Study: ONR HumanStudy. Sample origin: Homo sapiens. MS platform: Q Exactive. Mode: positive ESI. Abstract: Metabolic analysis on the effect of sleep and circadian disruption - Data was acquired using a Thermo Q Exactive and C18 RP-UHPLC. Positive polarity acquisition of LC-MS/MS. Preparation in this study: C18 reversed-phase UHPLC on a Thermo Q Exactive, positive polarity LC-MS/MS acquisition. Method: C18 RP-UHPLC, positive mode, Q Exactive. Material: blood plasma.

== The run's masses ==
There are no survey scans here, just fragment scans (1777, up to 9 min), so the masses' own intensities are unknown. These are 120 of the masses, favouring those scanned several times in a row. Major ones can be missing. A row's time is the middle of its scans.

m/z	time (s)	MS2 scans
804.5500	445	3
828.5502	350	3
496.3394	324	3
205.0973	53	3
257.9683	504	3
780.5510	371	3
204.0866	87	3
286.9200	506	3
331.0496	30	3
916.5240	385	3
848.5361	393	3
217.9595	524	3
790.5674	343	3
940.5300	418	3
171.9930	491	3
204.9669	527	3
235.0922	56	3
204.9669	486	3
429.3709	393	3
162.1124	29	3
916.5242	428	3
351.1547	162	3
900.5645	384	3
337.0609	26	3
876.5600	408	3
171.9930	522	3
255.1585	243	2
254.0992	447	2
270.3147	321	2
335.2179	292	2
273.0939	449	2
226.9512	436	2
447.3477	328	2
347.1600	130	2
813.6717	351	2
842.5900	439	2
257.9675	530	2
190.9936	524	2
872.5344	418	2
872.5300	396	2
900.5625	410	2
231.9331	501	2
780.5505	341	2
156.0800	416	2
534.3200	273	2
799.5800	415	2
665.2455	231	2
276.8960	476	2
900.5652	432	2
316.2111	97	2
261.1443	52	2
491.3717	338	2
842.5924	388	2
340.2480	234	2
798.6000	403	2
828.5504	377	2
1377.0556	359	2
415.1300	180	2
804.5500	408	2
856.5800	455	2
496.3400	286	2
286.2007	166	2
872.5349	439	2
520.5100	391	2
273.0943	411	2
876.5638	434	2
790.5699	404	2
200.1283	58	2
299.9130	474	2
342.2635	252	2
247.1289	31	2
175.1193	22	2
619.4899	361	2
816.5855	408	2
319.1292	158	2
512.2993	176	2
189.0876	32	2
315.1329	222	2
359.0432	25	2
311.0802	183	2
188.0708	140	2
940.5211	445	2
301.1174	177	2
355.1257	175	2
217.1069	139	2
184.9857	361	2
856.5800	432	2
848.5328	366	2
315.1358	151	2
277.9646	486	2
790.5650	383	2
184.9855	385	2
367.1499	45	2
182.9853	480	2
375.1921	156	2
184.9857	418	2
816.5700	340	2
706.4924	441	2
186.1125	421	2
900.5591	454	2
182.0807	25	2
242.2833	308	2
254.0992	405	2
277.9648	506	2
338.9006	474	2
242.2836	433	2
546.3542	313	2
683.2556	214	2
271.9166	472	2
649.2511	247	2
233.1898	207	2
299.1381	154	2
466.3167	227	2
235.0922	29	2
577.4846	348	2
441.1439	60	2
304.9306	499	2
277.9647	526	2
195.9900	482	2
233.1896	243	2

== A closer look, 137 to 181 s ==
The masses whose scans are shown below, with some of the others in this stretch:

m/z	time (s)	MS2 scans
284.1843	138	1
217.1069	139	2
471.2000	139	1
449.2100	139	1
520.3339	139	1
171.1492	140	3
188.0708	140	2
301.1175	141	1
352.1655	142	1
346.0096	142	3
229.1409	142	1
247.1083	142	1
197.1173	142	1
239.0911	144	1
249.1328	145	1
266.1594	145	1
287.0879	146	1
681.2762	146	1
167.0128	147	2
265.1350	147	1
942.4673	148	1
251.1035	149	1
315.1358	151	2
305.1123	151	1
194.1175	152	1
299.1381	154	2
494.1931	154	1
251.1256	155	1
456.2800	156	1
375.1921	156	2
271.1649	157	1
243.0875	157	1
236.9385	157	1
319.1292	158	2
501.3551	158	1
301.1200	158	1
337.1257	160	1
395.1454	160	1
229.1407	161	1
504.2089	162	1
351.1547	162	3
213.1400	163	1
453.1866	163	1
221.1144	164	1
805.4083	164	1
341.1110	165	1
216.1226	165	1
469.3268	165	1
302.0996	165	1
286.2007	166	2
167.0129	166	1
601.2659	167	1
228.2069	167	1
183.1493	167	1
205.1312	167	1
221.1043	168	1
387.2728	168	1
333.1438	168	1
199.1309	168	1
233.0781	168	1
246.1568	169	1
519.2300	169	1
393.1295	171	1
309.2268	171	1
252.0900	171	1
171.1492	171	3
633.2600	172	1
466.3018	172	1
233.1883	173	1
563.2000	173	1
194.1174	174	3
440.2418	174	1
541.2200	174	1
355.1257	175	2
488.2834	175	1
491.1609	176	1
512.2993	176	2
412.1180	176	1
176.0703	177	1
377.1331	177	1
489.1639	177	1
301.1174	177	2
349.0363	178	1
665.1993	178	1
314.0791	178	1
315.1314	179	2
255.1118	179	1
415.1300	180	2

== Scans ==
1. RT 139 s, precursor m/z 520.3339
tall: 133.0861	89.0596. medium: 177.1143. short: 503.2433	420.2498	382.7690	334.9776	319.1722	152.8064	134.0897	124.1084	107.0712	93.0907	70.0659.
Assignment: Fragments: 133.0861 C6H13O3+, 89.0596 C4H9O2+. C22H46O12, seen as [M+NH4]+; assigned to undecaethylene glycol, OCCOCCOCCOCCOCCOCCOCCOCCOCCOCCOCCO.
Candidates for C22H46O12 [M+NH4]+, with the chance of each:
- undecaethylene glycol, OCCOCCOCCOCCOCCOCCOCCOCCOCCOCCOCCO (0.94)
- none of these (0.06)

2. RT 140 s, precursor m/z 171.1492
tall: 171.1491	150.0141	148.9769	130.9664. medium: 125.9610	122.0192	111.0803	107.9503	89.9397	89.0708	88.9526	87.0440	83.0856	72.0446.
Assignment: Best ion formula, uncertain: C9H19N2O+. A better scan would help confirm this. Some main peaks are unassigned, so the spectrum may be mixed.

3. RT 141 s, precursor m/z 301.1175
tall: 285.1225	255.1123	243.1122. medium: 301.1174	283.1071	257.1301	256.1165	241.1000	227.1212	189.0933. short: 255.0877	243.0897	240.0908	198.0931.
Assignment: Mass differences fit H2O to 283.1071, CH2O2 to 255.1123. Best ion formula, uncertain: C16H17N2O4+. Possibly formed in the source.

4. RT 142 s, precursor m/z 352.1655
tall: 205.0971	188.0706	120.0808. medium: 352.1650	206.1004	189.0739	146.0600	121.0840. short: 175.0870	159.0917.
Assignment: Fragments: 188.0706 C11H10NO2+, 120.0808 C8H10N+. H-phe-trp-oh, C20H21N3O3, [M+H]+, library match (level 2). SMILES NC(Cc1ccccc1)C(=O)NC(Cc1c[nH]c2ccccc12)C(=O)O

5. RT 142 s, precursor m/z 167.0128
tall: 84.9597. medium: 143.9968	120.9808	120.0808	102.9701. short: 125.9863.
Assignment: Likely inorganic or metal-containing ion.

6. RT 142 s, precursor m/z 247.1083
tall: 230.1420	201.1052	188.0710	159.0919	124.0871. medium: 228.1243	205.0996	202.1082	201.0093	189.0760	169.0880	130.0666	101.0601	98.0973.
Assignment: Best ion formula, uncertain: C13H15N2O3+. Another ion of the same compound would help confirm this.

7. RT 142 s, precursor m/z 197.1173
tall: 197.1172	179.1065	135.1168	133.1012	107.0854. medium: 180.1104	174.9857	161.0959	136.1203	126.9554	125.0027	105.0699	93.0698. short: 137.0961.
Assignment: The precursor loses H2O (water) to 179.1065, H4O2 (two waters) to 161.0959. [M+H]+ of Loliolide (C11H16O3); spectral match. CC1(C)CC(O)CC2(C)OC(=O)C=C12

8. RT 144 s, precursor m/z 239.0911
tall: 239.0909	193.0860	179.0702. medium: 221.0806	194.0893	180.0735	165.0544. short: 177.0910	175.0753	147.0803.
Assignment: Fragments: 221.0806 C12H13O4+, 193.0860 C11H13O3+, 179.0702 C10H11O3+. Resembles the [M+H-H2O]+ spectrum of 3-hydroxy-4,6-nonadienoic acid (CCC=CC=CC(O)CC(=O)O, m/z 153.0910); the precursor differs by +C3H2O3. That gives C12H15O5+. The scaffold is a hypothesis.

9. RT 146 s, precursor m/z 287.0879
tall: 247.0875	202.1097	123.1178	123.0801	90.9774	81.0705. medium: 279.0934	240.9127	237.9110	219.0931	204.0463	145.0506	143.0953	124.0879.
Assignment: Low-mass fragments fit 81.0705 C6H9+. No formula scored well. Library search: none.

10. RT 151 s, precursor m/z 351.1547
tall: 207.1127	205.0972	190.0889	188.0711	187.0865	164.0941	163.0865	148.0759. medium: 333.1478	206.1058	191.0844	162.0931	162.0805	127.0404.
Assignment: Mass differences fit C6H10O4 to 205.0972, C8H13NO5 to 148.0759. No formula scored well. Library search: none.

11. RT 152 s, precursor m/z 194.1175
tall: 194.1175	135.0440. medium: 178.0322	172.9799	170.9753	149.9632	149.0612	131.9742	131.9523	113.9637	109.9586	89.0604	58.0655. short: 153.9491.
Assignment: Mass differences fit C3H9N to 135.0440. Peaks explained: 135.0440 C8H7O2+, 58.0655 C3H8N+. Composition C11H16NO2+; not identified further.

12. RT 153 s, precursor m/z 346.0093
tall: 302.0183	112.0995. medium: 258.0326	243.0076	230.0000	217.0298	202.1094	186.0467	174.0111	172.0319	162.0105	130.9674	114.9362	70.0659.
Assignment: Probably not a sample metabolite as such: iron adduct ion, FeC10H14N2O8+. A better scan would help confirm this.

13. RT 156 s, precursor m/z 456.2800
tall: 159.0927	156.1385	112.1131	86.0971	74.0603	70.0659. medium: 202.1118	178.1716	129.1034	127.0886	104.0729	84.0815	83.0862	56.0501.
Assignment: Low-mass fragments fit 156.1385 C9H18NO+, 86.0971 C5H12N+, 74.0603 C3H8NO+, 70.0659 C4H8N+, 56.0501 C3H6N+. Commonly read as 86.0971 (leucine or isoleucine immonium), 70.0659 (proline immonium), though other structures fit. No formula scored well. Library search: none.

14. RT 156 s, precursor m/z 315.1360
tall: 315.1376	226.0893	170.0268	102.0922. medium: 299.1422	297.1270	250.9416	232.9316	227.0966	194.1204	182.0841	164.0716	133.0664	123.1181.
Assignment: Best ion formula, uncertain: C20H20NaO2+. Another ion of the same compound would help confirm this. Some main peaks are unassigned, so the spectrum may be mixed.

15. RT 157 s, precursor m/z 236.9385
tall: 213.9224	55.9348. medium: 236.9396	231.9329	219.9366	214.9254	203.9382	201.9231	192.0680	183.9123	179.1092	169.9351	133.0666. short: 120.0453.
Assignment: Likely inorganic or metal-containing ion.

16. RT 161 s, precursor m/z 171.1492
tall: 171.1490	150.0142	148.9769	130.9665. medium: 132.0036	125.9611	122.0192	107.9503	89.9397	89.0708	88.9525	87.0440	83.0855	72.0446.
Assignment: Best ion formula, uncertain: C9H19N2O+. A better scan would help confirm this. Some main peaks are unassigned, so the spectrum may be mixed.

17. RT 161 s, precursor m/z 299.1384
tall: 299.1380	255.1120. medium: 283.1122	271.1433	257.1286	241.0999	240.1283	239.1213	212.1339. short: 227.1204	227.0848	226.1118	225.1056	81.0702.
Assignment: Mass differences fit CO to 271.1433, C2H2O to 257.1286. Best ion formula, uncertain: C17H19N2O3+.

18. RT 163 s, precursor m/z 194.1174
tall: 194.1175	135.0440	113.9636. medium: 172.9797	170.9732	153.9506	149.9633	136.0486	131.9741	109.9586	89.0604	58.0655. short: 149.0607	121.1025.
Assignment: Mass differences fit C3H9N to 135.0440. Fragments: 135.0440 C8H7O2+, 58.0655 C3H8N+. Best ion formula, uncertain: C11H16NO2+.

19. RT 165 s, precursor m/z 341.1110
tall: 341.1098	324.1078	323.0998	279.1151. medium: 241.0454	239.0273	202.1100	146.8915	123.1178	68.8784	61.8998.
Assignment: Mass differences fit H2O to 323.0998. Best ion formula, uncertain: C16H18N2NaO5+. Another ion of the same compound would help confirm this.

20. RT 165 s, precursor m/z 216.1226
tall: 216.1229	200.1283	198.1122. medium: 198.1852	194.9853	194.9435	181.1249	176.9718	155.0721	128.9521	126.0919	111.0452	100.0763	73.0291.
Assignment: Mass differences fit H2O to 198.1122. Best ion formula, uncertain: C10H18NO4+. A better scan would help confirm this.

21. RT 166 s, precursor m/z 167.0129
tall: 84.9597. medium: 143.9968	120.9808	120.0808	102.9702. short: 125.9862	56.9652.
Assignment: Likely inorganic or metal-containing ion.

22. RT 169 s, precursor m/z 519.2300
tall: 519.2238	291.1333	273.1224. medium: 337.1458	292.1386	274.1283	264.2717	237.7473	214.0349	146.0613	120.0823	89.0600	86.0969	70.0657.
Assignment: Low-mass fragments fit 89.0600 C4H9O2+, 86.0969 C5H12N+, 70.0657 C4H8N+. No formula scored well. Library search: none.

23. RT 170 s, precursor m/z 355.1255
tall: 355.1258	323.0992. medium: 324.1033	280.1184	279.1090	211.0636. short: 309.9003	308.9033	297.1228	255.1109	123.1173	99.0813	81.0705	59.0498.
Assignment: Mass differences fit CH4O to 323.0992. Fragments: 323.0992 C16H16N2NaO4+, 280.1184 C14H18NO5+, 279.1090 C15H16N2NaO2+, 123.1173 C9H15+. Likely formula C17H20N2O5 ([M+Na]+, ion C17H20N2NaO5+).

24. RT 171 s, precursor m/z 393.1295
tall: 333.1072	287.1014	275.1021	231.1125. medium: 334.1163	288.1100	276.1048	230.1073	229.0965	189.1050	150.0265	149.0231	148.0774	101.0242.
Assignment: Mass differences fit C2H4O2 to 333.1072. Low-mass fragments fit 101.0242 C4H5O3+. No formula scored well. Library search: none.

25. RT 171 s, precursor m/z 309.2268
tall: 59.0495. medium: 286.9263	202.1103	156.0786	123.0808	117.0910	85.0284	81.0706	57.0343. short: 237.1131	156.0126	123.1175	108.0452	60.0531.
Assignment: Fragment formulas: 117.0910 C6H13O2+, 59.0495 C3H7O+. [M+H]+ of C15H32O6. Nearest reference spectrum PPG (5), CC(O)COC(C)COC(C)COC(C)COC(C)CO; the fit is partial, so an isomer is as likely.

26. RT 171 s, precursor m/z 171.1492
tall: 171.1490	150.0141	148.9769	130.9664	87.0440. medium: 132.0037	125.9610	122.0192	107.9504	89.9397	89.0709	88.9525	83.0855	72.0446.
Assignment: Best ion formula, uncertain: C9H19N2O+. A better scan would help confirm this. Some main peaks are unassigned, so the spectrum may be mixed.

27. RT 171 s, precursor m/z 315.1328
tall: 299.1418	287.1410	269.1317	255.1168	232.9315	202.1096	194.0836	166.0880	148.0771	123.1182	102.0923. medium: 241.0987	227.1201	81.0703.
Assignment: Best ion formula, uncertain: C17H19N2O4+. A better scan would help confirm this.

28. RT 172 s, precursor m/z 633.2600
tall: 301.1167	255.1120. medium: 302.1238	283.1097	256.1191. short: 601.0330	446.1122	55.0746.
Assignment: Tentative formulas, best first: C26H41N4O14+, score 0.18. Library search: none.

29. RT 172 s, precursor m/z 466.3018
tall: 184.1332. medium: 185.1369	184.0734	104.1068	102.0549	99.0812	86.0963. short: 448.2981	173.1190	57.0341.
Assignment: Low-mass fragments fit 104.1068 C5H14NO+, 102.0549 C4H8NO2+, 99.0812 C6H11O+, 86.0963 C5H12N+. Tentative formulas, best first: C22H44NO9+, score 0.42. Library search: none.

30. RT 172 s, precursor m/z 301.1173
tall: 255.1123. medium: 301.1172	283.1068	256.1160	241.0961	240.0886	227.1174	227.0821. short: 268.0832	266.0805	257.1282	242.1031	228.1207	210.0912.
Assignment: Assigned product ions: 283.1068 C16H15N2O3+, 255.1123 C15H15N2O2+, 227.1174 C14H15N2O+, 227.0821 C13H11N2O2+. Composition C16H17N2O4+; not identified further.

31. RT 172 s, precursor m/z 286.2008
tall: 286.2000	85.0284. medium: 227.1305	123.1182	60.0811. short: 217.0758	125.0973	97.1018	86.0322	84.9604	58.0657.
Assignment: Best ion formula, uncertain: C15H28NO4+. A better scan would help confirm this.

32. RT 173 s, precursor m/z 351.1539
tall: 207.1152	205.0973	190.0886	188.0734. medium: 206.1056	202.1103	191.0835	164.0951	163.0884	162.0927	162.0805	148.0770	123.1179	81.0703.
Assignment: Mass differences fit C6H10O4 to 205.0973. Low-mass fragments fit 81.0703 C6H9+. No formula scored well. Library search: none.

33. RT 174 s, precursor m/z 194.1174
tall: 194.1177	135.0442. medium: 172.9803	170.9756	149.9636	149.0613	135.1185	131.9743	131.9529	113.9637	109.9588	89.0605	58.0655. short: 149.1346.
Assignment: Mass differences fit C3H9N to 135.0442. Best ion formula, uncertain: C11H16NO2+.

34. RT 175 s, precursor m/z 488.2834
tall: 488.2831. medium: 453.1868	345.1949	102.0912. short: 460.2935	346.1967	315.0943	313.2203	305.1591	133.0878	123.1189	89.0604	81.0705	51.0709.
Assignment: Low-mass fragments fit 89.0604 C4H9O2+, 81.0705 C6H9+. Commonly read as 89.0604 (polyethylene glycol unit), though other structures fit. No formula scored well. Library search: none.

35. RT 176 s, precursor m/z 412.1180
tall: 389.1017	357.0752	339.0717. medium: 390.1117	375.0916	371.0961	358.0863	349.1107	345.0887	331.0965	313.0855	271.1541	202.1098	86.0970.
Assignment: Mass differences fit 3 H2O to 358.0863. Low-mass fragments fit 86.0970 C5H12N+. No formula scored well. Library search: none.

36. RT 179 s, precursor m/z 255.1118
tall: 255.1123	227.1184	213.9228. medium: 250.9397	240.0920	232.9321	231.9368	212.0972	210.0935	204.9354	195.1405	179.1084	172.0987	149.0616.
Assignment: No formula scored well. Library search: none.

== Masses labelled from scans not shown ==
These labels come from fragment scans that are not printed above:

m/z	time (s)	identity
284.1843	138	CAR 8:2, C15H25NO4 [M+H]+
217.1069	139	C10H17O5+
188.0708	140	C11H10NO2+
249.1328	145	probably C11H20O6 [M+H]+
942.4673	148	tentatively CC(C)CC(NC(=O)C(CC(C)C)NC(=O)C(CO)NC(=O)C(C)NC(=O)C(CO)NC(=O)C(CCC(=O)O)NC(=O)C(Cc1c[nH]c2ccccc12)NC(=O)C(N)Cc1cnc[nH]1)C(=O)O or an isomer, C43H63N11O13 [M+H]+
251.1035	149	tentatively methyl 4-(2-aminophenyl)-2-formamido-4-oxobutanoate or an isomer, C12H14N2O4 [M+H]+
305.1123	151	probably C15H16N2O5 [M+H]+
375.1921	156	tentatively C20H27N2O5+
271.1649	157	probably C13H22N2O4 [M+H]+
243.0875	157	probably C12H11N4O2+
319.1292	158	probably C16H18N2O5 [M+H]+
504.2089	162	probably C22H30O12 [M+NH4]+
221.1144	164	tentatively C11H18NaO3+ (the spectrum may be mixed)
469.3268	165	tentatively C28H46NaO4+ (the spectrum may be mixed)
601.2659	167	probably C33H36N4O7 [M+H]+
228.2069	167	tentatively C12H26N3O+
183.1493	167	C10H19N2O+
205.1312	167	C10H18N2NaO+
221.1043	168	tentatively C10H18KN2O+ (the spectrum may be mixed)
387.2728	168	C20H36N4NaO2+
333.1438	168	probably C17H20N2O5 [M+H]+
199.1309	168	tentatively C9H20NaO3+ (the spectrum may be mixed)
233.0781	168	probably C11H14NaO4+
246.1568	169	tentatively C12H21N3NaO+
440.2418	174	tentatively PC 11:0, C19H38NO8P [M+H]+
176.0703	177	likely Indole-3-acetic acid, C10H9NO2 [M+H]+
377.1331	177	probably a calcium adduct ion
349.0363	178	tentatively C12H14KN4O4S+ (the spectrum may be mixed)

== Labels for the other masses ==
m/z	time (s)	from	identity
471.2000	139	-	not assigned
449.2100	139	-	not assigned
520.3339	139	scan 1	undecaethylene glycol, C22H46O12 [M+NH4]+, usually a lab contaminant
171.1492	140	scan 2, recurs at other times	tentatively C9H19N2O+ (the spectrum may be mixed) (perhaps background, or a peak's tail)
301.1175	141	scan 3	tentatively C16H17N2O4+
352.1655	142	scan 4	putatively H-phe-trp-oh, C20H21N3O3 [M+H]+
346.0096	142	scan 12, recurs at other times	probably an iron adduct ion (perhaps background, or a peak's tail)
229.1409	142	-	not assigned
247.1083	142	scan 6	tentatively C13H15N2O3+
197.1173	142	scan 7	putatively Loliolide, C11H16O3 [M+H]+
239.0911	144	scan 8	C12H15O5+
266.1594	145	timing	probably [M+NH4]+ of the molecule that gives 249.1328 (C11H20O6)
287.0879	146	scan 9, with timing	probably [M+K]+ of the molecule that gives 249.1328 (C11H20O6)
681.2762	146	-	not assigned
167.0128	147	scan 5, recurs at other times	probably an inorganic or metal-containing ion (perhaps background, or a peak's tail)
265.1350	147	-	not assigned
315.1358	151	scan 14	tentatively C20H20NaO2+ (the spectrum may be mixed)
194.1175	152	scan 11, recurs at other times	probably C11H16NO2+ (perhaps background, or a peak's tail)
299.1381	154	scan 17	tentatively C17H19N2O3+
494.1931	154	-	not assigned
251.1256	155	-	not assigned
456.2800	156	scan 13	not assigned
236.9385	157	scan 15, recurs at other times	probably an inorganic or metal-containing ion (perhaps background, or a peak's tail)
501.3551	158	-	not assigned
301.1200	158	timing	probably [M+H-H2O]+ of the molecule that gives 319.1292 (C16H18N2O5)
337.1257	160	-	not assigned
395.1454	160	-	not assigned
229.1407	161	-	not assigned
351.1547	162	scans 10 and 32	not assigned
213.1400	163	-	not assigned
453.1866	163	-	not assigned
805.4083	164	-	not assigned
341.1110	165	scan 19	tentatively C16H18N2NaO5+
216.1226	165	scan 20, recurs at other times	tentatively C10H18NO4+ (perhaps background, or a peak's tail)
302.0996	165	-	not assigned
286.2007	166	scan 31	tentatively C15H28NO4+
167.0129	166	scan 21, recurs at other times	probably an inorganic or metal-containing ion (perhaps background, or a peak's tail)
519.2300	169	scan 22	not assigned
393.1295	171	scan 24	not assigned
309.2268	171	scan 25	tentatively PPG (5) or an isomer, C15H32O6 [M+H]+, usually a lab contaminant
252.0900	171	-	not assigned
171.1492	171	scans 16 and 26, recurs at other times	tentatively C9H19N2O+ (the spectrum may be mixed) (perhaps background, or a peak's tail)
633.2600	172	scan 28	not assigned
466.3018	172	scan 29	not assigned
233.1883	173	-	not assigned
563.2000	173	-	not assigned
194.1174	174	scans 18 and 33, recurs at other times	tentatively C11H16NO2+ (perhaps background, or a peak's tail)
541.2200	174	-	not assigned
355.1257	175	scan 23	probably C17H20N2O5 [M+Na]+
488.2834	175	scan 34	not assigned
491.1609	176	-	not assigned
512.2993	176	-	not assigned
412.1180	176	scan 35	not assigned
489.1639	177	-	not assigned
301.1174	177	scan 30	C16H17N2O4+
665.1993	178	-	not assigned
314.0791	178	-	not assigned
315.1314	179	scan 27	tentatively C17H19N2O4+
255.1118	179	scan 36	not assigned
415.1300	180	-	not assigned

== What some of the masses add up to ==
- At 145 s, 3 masses probably come from one molecule, C11H20O6: 249.1328 [M+H]+, 266.1594 [M+NH4]+ and 287.0879 [M+K]+.
- At 158 s, 2 masses probably come from one molecule, C16H18N2O5: 319.1292 [M+H]+ and 301.1200 [M+H-H2O]+.